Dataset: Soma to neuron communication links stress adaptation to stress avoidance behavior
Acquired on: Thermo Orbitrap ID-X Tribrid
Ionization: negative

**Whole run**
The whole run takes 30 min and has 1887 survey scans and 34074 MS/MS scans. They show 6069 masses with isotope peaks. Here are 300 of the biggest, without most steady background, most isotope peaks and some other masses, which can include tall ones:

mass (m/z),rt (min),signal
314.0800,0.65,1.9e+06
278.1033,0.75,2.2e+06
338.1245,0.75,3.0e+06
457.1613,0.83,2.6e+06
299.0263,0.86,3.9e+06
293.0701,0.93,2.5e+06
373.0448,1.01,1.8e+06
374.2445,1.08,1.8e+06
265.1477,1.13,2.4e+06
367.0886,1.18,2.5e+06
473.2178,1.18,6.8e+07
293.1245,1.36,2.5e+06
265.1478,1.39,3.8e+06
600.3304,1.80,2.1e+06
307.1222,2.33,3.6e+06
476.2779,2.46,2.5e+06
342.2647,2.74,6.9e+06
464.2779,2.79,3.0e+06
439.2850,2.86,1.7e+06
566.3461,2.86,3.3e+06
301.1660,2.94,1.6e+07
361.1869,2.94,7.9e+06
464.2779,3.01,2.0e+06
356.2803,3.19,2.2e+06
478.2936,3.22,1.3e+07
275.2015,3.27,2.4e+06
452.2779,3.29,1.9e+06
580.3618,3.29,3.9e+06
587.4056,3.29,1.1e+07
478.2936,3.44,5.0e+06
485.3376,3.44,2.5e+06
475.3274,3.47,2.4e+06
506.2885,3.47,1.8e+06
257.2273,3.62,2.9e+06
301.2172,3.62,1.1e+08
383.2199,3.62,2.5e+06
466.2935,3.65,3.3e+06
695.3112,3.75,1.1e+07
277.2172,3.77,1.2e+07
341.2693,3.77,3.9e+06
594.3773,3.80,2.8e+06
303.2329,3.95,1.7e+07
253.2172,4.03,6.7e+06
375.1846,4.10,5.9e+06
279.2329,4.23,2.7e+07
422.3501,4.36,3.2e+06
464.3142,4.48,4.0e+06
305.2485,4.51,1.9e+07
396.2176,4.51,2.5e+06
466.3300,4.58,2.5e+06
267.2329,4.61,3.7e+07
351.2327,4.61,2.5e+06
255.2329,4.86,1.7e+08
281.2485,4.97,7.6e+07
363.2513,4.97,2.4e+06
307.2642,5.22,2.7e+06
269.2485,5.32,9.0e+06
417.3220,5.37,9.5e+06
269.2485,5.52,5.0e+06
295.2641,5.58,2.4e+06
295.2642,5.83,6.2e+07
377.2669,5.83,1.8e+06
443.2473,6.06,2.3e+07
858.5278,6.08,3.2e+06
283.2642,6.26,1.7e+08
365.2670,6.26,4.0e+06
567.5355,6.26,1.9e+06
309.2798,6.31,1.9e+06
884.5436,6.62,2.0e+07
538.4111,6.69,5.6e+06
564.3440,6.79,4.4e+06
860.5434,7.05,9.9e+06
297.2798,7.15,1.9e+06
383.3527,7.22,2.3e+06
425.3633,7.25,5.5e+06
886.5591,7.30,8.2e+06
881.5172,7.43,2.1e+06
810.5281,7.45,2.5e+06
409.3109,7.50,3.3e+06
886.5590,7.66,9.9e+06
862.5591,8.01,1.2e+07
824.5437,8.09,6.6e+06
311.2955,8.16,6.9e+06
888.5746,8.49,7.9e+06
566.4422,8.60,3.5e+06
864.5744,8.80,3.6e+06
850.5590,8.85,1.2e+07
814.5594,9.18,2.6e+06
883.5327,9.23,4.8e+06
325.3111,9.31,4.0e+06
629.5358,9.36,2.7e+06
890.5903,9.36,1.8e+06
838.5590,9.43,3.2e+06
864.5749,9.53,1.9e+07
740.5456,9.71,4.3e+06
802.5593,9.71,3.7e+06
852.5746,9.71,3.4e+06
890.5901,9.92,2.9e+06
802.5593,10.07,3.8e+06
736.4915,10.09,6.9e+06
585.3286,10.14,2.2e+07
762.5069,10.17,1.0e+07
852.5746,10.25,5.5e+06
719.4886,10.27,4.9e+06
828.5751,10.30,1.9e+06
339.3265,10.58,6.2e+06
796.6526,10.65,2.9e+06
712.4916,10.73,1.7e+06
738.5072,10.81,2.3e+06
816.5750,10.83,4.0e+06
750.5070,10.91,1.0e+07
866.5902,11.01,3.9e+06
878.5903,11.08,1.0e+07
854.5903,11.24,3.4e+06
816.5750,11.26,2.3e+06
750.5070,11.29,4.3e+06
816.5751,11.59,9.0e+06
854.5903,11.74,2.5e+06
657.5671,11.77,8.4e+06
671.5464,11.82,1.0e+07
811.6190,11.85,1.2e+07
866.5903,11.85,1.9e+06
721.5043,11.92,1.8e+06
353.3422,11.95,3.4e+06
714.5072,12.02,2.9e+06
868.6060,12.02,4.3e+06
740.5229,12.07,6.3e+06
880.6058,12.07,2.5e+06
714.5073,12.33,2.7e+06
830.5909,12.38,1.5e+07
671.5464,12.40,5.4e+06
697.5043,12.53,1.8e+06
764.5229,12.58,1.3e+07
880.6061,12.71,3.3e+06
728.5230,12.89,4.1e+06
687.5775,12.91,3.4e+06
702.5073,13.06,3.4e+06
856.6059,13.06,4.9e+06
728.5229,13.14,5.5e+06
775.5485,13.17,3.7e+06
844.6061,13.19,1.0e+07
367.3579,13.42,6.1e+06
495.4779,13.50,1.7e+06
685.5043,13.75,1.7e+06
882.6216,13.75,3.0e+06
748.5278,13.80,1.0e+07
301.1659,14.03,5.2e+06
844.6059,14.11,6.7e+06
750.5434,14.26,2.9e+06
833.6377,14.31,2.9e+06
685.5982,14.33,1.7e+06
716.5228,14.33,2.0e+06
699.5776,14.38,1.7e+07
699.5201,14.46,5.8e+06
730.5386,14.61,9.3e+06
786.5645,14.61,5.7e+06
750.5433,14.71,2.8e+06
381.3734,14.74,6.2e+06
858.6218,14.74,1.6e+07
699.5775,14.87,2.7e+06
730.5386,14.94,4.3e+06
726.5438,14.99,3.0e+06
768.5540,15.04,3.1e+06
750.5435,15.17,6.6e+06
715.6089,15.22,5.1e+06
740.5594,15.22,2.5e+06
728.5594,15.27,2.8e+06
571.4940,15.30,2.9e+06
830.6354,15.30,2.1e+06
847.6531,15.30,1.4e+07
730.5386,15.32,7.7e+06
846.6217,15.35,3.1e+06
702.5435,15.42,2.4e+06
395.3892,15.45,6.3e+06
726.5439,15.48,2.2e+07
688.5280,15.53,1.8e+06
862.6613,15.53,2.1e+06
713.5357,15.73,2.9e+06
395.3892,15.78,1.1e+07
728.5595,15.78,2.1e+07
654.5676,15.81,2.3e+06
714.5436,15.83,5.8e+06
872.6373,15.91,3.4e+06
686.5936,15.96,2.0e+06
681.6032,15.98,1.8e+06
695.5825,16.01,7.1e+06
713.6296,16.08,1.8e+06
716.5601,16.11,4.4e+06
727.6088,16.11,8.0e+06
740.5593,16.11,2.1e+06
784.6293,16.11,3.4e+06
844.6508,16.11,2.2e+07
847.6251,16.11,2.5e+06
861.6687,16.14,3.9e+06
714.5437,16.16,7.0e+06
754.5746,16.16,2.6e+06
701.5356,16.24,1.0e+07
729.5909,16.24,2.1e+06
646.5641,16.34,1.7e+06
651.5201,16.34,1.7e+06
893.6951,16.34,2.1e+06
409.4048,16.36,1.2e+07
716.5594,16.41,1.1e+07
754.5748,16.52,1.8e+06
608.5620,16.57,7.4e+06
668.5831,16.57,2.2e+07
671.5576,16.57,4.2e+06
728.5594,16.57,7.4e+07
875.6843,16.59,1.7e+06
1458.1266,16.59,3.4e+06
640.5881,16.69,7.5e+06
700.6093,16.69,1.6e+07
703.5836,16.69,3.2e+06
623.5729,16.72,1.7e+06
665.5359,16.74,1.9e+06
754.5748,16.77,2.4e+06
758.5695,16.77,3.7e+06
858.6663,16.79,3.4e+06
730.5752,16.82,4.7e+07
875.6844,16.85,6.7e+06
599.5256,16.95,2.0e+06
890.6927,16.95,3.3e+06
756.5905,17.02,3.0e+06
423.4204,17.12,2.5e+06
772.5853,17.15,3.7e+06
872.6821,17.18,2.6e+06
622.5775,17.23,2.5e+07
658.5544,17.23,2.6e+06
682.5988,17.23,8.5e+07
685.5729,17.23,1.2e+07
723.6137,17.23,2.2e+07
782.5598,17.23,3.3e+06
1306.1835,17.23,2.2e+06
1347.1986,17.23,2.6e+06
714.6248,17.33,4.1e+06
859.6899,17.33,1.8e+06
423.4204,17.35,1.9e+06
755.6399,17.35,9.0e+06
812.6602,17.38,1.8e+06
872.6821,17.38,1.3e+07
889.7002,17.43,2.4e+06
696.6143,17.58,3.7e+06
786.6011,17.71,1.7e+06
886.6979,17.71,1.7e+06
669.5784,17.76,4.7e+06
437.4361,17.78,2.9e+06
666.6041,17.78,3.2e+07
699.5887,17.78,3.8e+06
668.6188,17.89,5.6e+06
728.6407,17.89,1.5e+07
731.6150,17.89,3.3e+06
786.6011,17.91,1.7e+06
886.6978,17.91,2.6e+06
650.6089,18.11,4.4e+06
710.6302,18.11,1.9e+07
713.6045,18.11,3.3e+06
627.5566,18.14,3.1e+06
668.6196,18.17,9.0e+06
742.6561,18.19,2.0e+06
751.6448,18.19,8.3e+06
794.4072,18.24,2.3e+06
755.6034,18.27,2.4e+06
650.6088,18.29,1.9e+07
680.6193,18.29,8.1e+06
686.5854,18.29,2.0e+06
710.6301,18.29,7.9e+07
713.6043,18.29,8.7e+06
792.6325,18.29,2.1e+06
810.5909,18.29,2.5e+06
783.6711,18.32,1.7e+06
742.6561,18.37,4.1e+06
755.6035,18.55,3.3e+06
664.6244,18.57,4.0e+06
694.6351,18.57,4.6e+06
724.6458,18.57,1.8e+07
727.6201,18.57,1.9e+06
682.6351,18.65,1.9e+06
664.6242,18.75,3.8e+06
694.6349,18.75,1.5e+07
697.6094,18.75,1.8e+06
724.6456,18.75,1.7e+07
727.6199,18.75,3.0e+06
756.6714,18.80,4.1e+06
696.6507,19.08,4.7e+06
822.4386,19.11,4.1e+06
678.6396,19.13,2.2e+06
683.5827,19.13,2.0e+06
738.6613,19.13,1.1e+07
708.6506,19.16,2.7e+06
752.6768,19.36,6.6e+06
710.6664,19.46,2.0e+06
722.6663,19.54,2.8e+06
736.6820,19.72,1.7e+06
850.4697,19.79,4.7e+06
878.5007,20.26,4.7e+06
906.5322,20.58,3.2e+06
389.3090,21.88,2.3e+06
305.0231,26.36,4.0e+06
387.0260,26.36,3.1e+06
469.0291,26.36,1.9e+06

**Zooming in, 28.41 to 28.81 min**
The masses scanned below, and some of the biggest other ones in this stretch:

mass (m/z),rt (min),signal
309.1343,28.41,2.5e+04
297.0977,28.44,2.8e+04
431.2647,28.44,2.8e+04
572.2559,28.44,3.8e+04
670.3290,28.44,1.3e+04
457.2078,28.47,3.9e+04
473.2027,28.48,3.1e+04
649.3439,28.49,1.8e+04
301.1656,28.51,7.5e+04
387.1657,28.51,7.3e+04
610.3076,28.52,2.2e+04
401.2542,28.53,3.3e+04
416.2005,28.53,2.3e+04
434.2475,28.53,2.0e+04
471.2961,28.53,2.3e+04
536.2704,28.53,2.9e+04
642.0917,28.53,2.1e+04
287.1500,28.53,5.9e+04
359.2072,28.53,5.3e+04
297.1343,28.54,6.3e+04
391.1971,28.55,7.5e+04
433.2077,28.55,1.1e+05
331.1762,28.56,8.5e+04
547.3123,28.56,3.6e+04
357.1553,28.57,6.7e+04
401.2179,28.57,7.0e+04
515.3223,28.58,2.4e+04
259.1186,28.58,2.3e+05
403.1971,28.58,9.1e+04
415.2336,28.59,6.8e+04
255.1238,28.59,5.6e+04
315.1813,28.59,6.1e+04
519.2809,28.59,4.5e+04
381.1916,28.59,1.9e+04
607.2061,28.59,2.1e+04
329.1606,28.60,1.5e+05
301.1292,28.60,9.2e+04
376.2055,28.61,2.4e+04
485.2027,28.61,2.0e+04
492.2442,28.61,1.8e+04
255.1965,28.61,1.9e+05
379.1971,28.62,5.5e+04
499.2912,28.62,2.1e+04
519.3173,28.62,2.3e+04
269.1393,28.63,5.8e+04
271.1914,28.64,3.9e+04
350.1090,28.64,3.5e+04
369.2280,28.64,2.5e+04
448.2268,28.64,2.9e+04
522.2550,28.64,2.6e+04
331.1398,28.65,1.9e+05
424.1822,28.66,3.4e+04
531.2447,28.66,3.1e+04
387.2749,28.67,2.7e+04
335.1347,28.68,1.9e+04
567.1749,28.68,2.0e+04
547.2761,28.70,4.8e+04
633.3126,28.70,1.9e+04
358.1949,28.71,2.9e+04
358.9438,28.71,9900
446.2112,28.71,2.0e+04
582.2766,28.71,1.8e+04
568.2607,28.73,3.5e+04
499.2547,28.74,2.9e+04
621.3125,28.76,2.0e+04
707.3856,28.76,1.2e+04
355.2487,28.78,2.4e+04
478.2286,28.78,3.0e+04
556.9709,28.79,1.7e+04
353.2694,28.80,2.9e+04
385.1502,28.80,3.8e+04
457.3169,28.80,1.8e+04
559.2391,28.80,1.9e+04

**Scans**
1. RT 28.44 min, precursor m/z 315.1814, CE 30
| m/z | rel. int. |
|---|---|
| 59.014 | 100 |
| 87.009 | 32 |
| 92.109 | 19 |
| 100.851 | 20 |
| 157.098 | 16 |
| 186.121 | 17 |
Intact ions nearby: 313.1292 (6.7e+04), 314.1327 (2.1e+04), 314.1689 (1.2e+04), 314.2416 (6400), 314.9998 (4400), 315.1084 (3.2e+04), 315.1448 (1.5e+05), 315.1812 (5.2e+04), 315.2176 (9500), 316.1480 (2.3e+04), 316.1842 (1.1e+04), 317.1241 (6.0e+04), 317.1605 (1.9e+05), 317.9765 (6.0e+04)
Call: Composition C16H27O6-; not identified further.
Peak formulas, by exact mass: 87.009 C3H3O3-; 59.014 C2H3O2-

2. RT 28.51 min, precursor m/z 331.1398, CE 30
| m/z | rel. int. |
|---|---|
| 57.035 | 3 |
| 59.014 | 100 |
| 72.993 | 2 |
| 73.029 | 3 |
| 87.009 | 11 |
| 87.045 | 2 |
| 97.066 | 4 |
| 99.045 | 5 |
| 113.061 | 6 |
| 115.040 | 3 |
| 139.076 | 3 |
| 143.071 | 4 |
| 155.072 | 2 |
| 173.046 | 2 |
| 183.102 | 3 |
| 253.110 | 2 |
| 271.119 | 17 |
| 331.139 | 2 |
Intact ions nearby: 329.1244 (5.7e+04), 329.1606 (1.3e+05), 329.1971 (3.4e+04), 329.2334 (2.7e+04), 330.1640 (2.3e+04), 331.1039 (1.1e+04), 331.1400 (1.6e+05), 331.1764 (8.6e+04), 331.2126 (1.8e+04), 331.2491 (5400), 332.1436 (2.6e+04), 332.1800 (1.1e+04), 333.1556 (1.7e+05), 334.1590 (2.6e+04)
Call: Composition C15H23O8-; not identified further.
Peak formulas, by exact mass: 331.139 C15H23O8- (precursor); 271.119 C13H19O6- loss of C2H4O2; 113.061 C6H9O2-; 99.045 C5H7O2-; 87.009 C3H3O3-; 59.014 C2H3O2-

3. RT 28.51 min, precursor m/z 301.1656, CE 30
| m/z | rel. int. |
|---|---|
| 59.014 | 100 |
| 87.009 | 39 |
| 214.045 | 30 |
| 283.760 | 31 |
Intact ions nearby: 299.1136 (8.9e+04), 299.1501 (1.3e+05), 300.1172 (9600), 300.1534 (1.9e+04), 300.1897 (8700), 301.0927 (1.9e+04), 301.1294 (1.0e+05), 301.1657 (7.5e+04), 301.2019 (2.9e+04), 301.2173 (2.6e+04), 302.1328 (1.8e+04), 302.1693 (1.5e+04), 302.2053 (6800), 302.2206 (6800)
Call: Composition C15H25O6-; not identified further.
Peak formulas, by exact mass: 87.009 C3H3O3-; 59.014 C2H3O2-

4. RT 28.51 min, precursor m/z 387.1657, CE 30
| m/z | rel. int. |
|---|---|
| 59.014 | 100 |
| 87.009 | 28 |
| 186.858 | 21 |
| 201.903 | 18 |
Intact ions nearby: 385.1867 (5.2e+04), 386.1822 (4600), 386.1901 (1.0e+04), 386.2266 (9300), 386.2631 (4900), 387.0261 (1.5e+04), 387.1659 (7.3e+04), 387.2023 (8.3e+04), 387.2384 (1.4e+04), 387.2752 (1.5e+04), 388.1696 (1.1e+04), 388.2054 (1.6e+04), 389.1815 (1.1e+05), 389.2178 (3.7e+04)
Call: Composition C18H27O9-; not identified further.
Peak formulas, by exact mass: 87.009 C3H3O3-; 59.014 C2H3O2-

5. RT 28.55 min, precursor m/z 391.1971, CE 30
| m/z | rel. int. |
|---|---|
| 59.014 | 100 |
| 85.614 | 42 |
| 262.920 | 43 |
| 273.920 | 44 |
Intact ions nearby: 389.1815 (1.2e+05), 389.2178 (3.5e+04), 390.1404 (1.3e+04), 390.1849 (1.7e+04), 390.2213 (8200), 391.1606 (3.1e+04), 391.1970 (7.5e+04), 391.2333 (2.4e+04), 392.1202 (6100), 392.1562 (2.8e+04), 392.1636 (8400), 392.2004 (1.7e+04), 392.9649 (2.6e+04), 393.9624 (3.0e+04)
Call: Best ion formula, uncertain: C18H31O9-. A better scan would help confirm this. Some main peaks are unassigned, so the spectrum may be mixed.

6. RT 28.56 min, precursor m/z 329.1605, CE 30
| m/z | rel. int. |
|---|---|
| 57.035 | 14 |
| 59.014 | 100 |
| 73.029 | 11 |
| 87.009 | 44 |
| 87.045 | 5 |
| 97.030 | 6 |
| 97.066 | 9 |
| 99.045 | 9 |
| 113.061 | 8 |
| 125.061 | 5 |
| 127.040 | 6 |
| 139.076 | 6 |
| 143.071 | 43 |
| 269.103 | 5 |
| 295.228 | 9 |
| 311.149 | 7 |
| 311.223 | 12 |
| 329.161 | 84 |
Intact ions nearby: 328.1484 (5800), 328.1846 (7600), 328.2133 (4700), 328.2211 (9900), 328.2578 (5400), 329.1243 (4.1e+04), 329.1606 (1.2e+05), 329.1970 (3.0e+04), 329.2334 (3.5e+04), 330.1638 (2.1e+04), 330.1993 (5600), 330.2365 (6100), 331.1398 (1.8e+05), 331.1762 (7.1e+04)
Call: Composition C16H25O7-; not identified further.
Peak formulas, by exact mass: 329.161 C16H25O7- (precursor); 311.149 C16H23O6- loss of H2O; 269.103 C13H17O6- loss of C3H8O; 143.071 C7H11O3- loss of C9H14O4; 139.076 C8H11O2- loss of C8H14O5; 127.040 C6H7O3-; 125.061 C7H9O2-; 113.061 C6H9O2-; 99.045 C5H7O2-; 97.066 C6H9O-; 97.030 C5H5O2-; 87.045 C4H7O2-; 87.009 C3H3O3-; 73.029 C3H5O2-; 59.014 C2H3O2-; 57.035 C3H5O-

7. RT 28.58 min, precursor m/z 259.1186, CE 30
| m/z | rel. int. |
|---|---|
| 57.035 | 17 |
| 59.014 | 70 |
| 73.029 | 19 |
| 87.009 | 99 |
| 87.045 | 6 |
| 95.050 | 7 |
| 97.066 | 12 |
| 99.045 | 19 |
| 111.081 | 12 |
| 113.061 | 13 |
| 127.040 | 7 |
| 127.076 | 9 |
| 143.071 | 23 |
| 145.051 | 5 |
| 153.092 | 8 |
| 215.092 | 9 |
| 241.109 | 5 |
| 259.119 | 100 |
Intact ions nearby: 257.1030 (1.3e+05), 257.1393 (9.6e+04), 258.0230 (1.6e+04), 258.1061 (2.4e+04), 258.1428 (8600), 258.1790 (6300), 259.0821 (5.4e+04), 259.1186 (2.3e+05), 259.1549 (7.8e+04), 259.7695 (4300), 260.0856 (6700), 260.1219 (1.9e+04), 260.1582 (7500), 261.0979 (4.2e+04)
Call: Composition C12H19O6-; not identified further.
Peak formulas, by exact mass: 259.119 C12H19O6- (precursor); 241.109 C12H17O5- loss of H2O; 215.092 C10H15O5- loss of C2H4O; 153.092 C9H13O2- loss of C3H6O4; 145.051 C6H9O4- loss of C6H10O2; 143.071 C7H11O3- loss of C5H8O3; 127.076 C7H11O2- loss of C5H8O4; 127.040 C6H7O3- loss of C6H12O3; 113.061 C6H9O2- loss of C6H10O4; 111.081 C7H11O- loss of C5H8O5; 99.045 C5H7O2- loss of C7H12O4; 97.066 C6H9O- loss of C6H10O5; 95.050 C6H7O- loss of C6H12O5; 87.045 C4H7O2- loss of C8H12O4; 87.009 C3H3O3- loss of C9H16O3; 73.029 C3H5O2- loss of C9H14O4; 59.014 C2H3O2-; 57.035 C3H5O-

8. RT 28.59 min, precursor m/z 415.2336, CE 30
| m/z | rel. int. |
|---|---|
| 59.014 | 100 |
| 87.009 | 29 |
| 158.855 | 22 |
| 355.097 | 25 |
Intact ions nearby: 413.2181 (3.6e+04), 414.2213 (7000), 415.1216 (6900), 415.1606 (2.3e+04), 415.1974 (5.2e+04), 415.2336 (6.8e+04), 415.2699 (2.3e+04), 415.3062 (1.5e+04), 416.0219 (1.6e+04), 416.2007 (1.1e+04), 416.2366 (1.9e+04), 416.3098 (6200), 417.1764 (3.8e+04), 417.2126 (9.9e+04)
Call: Best ion formula, uncertain: C21H35O8-. The spectrum may be mixed.
Candidates for C20H34O6 [M+HCOO]-, with the chance of each: 0.26 Platenolide II, CCC1CC(C)C(O)C=CC=CCC(C)OC(=O)CC(O)C(OC)C1O; 0.74 none of these
Peak formulas, by exact mass: 87.009 C3H3O3-; 59.014 C2H3O2-

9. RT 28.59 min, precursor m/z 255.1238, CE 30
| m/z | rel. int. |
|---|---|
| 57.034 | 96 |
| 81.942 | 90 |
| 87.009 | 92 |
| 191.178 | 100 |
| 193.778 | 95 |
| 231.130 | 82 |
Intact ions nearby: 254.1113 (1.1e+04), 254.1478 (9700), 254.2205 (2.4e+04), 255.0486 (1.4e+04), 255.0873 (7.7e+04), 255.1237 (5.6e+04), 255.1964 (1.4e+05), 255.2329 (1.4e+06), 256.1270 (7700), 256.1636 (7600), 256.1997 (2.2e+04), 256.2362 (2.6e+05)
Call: Best ion formula, uncertain: C13H19O5-. A better scan would help confirm this. The spectrum may be mixed.

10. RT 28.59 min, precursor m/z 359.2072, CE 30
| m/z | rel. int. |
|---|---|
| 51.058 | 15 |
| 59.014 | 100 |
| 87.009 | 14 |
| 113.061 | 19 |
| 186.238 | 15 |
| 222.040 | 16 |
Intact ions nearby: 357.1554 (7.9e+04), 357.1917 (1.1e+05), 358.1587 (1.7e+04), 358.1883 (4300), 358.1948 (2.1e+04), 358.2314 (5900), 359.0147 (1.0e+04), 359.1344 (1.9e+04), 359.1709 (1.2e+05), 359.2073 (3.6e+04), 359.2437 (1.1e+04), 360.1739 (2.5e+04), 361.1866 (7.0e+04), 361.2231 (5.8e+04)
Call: Composition C18H31O7-; not identified further.
Peak formulas, by exact mass: 113.061 C6H9O2-; 87.009 C3H3O3-; 59.014 C2H3O2-

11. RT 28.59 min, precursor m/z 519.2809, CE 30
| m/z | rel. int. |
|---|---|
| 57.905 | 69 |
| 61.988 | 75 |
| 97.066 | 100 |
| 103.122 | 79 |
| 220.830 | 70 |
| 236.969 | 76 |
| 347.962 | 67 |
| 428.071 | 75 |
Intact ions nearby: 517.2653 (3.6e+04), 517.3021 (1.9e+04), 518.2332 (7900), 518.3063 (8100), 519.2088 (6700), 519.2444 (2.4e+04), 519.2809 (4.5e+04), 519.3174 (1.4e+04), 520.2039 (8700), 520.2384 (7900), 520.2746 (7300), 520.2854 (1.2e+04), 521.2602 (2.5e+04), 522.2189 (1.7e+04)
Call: Best ion formula, uncertain: C25H43O11-. Another ion of the same compound would help confirm this. Some main peaks are unassigned, so the spectrum may be mixed. The spectrum may be mixed.

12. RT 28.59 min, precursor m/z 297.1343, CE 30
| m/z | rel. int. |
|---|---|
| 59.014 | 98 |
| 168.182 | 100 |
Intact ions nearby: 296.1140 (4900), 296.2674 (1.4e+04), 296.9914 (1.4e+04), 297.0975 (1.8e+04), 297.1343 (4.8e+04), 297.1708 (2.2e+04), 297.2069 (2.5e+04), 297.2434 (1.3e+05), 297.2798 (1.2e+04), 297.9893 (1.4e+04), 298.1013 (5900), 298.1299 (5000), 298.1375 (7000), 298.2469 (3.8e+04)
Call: Best ion formula, uncertain: C15H21O6-. A better scan would help confirm this. The spectrum may be mixed.

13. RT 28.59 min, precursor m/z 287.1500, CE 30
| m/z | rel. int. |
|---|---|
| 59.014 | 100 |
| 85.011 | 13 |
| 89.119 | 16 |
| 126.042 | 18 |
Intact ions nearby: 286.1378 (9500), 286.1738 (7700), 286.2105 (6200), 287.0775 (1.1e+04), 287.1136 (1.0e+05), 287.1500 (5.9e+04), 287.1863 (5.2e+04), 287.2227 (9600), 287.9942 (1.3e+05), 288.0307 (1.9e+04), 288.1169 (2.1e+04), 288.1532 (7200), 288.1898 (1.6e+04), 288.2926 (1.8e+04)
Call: Best ion formula, uncertain: C14H23O6-. The spectrum may be mixed.
Peak formulas, by exact mass: 59.014 C2H3O2-

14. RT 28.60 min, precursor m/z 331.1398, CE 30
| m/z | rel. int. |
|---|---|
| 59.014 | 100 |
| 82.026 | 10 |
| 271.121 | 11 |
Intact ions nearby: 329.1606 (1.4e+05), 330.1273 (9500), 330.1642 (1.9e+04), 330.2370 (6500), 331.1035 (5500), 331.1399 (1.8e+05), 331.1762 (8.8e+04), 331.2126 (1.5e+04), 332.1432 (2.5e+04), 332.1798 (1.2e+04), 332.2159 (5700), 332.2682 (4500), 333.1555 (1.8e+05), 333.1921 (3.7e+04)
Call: Composition C15H23O8-; not identified further.
Peak formulas, by exact mass: 59.014 C2H3O2-

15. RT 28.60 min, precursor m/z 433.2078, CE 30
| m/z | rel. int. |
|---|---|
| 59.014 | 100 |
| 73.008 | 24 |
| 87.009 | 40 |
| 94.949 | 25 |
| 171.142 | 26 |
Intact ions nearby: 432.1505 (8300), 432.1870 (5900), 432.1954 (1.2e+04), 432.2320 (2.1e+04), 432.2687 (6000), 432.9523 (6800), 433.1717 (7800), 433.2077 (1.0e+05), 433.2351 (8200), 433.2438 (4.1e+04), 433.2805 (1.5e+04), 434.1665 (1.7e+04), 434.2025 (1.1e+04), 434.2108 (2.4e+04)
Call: Composition C20H33O10-; not identified further. A better scan would help confirm this.
Peak formulas, by exact mass: 87.009 C3H3O3-; 59.014 C2H3O2-

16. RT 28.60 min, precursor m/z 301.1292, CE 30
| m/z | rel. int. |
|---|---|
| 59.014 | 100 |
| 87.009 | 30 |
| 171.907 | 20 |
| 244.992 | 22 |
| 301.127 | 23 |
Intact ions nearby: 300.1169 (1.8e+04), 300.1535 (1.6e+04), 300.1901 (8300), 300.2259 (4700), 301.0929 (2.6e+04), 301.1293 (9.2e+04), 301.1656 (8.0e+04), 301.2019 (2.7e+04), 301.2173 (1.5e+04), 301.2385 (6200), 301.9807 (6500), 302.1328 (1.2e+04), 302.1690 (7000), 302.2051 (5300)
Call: Best ion formula, uncertain: C14H21O7-. The spectrum may be mixed.
Peak formulas, by exact mass: 301.127 C14H21O7- (precursor); 87.009 C3H3O3-; 59.014 C2H3O2-

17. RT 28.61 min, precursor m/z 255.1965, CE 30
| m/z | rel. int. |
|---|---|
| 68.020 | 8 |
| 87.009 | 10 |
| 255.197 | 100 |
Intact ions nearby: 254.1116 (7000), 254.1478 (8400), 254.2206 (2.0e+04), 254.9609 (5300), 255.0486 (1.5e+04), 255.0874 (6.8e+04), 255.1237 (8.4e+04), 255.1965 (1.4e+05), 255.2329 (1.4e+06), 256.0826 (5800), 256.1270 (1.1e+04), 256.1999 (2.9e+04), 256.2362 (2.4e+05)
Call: Best ion formula, uncertain: C15H27O3-. A better scan would help confirm this. The spectrum may be mixed.
Peak formulas, by exact mass: 255.197 C15H27O3- (precursor); 87.009 C3H3O3- loss of C12H24

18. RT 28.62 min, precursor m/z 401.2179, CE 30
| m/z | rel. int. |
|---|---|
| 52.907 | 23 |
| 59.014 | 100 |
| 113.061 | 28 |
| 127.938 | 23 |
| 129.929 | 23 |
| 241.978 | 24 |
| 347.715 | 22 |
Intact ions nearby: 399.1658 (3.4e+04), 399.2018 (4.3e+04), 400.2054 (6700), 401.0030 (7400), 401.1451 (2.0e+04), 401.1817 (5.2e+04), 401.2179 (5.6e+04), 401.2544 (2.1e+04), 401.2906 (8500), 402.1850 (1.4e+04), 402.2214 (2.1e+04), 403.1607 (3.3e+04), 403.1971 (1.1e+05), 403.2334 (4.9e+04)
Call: Best ion formula, uncertain: C20H33O8-. The spectrum may be mixed.
Peak formulas, by exact mass: 113.061 C6H9O2-; 59.014 C2H3O2-

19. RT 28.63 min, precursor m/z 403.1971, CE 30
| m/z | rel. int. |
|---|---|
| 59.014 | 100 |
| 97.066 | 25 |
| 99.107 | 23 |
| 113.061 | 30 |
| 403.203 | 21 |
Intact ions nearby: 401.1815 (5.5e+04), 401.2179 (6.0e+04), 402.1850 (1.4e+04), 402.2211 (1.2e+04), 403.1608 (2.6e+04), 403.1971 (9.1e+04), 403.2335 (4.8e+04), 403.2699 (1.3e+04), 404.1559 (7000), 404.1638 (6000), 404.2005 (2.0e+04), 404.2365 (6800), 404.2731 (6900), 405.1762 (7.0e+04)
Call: Composition C19H31O9-; not identified further.
Peak formulas, by exact mass: 113.061 C6H9O2-; 97.066 C6H9O-; 59.014 C2H3O2-

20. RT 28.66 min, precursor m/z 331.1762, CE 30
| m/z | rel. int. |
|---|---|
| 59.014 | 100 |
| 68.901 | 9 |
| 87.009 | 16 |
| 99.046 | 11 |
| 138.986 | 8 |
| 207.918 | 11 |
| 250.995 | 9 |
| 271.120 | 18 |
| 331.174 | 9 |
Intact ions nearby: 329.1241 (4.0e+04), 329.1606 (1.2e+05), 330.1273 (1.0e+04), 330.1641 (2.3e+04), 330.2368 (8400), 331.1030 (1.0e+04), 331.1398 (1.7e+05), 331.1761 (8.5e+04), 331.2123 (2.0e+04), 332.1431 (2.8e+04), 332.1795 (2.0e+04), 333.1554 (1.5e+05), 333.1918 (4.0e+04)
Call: Composition C16H27O7-; not identified further.
Peak formulas, by exact mass: 331.174 C16H27O7- (precursor); 99.046 C5H7O2-; 87.009 C3H3O3-; 59.014 C2H3O2-

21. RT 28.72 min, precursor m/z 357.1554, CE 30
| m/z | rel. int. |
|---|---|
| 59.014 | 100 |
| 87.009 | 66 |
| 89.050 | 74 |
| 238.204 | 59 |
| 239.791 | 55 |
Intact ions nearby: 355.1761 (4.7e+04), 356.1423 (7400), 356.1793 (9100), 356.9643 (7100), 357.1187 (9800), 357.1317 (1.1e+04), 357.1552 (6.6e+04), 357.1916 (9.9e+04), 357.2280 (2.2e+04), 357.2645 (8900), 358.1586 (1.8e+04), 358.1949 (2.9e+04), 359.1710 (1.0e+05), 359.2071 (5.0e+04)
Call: Composition C17H25O8-; not identified further. A better scan would help confirm this. Some main peaks are unassigned, so the spectrum may be mixed. The spectrum may be mixed.

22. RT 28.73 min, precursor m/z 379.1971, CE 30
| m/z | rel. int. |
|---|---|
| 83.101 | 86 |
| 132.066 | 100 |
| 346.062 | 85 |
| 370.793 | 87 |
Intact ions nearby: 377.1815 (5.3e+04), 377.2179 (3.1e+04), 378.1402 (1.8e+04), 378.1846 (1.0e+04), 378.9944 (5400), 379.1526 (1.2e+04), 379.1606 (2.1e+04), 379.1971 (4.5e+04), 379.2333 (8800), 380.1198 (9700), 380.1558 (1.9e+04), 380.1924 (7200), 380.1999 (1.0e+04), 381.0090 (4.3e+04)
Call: Best ion formula, uncertain: C17H31O9-. A better scan would help confirm this. Some main peaks are unassigned, so the spectrum may be mixed. The spectrum may be mixed.

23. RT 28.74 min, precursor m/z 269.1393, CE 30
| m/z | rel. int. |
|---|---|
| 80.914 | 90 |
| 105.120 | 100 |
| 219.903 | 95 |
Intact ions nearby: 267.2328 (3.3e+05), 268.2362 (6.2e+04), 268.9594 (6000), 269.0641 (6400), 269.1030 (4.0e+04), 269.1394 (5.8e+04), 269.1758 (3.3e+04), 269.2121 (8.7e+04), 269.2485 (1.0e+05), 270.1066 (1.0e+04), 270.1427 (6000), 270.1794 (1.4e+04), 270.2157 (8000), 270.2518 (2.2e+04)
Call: Best ion formula, uncertain: C14H21O5-. A better scan would help confirm this. The spectrum may be mixed.

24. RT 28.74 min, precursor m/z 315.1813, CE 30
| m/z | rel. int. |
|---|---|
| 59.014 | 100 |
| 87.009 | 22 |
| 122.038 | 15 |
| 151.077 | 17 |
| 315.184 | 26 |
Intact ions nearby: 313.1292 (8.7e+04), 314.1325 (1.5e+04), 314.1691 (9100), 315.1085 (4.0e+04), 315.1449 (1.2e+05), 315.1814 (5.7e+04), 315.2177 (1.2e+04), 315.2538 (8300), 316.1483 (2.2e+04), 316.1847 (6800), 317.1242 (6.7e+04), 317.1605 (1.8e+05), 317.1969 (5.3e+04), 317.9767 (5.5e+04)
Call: Best ion formula, uncertain: C16H27O6-. The spectrum may be mixed.
Peak formulas, by exact mass: 315.184 C16H27O6- (precursor); 151.077 C9H11O2- loss of C7H16O4; 122.038 C7H6O2-•; 87.009 C3H3O3-; 59.014 C2H3O2-

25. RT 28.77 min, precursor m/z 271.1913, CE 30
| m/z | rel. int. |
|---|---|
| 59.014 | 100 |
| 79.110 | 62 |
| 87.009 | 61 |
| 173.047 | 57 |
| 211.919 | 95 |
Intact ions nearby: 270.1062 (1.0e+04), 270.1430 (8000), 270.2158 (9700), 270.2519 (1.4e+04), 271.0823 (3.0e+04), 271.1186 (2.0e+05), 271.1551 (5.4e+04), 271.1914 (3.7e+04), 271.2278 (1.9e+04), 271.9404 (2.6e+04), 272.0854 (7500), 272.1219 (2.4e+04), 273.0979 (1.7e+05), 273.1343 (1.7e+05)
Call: Best ion formula, uncertain: C15H27O4-. The spectrum may be mixed.

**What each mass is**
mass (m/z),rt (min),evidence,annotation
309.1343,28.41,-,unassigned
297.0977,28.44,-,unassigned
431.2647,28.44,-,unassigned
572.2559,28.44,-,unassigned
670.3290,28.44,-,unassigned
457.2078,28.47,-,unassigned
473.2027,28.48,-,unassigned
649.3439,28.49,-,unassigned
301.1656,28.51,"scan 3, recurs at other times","C15H25O6- (perhaps background, or a peak's tail)"
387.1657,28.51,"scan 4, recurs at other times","C18H27O9- (perhaps background, or a peak's tail)"
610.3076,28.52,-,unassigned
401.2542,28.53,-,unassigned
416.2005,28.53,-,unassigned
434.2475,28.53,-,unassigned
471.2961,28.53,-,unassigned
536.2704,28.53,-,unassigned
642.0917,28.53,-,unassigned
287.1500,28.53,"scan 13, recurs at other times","tentatively C14H23O6- (the spectrum may be mixed) (perhaps background, or a peak's tail)"
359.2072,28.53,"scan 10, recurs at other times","C18H31O7- (perhaps background, or a peak's tail)"
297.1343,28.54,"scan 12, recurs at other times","tentatively C15H21O6- (the spectrum may be mixed) (perhaps background, or a peak's tail)"
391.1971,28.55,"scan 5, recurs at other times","tentatively C18H31O9- (the spectrum may be mixed) (perhaps background, or a peak's tail)"
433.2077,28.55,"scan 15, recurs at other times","probably C20H33O10- (perhaps background, or a peak's tail)"
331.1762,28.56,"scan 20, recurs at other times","C16H27O7- (perhaps background, or a peak's tail)"
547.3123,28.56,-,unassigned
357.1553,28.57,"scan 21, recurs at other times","probably C17H25O8- (the spectrum may be mixed) (perhaps background, or a peak's tail)"
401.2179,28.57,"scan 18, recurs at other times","tentatively C20H33O8- (the spectrum may be mixed) (perhaps background, or a peak's tail)"
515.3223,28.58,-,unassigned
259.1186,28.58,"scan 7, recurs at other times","C12H19O6- (perhaps background, or a peak's tail)"
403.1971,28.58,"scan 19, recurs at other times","C19H31O9- (perhaps background, or a peak's tail)"
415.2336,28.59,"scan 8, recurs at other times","tentatively C21H35O8- (the spectrum may be mixed) (perhaps background, or a peak's tail)"
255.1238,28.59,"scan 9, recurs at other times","tentatively C13H19O5- (the spectrum may be mixed) (perhaps background, or a peak's tail)"
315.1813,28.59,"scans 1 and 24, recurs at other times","C16H27O6- (perhaps background, or a peak's tail)"
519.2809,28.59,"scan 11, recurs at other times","tentatively C25H43O11- (the spectrum may be mixed) (perhaps background, or a peak's tail)"
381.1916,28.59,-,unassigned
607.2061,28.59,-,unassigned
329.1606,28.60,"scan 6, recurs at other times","C16H25O7- (perhaps background, or a peak's tail)"
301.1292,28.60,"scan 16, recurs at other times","tentatively C14H21O7- (the spectrum may be mixed) (perhaps background, or a peak's tail)"
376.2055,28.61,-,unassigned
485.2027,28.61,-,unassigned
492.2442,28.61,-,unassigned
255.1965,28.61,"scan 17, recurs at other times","tentatively C15H27O3- (the spectrum may be mixed) (perhaps background, or a peak's tail)"
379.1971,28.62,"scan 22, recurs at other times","tentatively C17H31O9- (the spectrum may be mixed) (perhaps background, or a peak's tail)"
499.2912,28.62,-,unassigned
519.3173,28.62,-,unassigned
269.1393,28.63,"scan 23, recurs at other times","tentatively C14H21O5- (the spectrum may be mixed) (perhaps background, or a peak's tail)"
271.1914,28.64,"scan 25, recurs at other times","tentatively C15H27O4- (the spectrum may be mixed) (perhaps background, or a peak's tail)"
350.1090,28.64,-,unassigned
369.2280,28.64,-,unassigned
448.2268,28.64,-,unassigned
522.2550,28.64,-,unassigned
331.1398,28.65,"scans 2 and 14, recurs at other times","C15H23O8- (perhaps background, or a peak's tail)"
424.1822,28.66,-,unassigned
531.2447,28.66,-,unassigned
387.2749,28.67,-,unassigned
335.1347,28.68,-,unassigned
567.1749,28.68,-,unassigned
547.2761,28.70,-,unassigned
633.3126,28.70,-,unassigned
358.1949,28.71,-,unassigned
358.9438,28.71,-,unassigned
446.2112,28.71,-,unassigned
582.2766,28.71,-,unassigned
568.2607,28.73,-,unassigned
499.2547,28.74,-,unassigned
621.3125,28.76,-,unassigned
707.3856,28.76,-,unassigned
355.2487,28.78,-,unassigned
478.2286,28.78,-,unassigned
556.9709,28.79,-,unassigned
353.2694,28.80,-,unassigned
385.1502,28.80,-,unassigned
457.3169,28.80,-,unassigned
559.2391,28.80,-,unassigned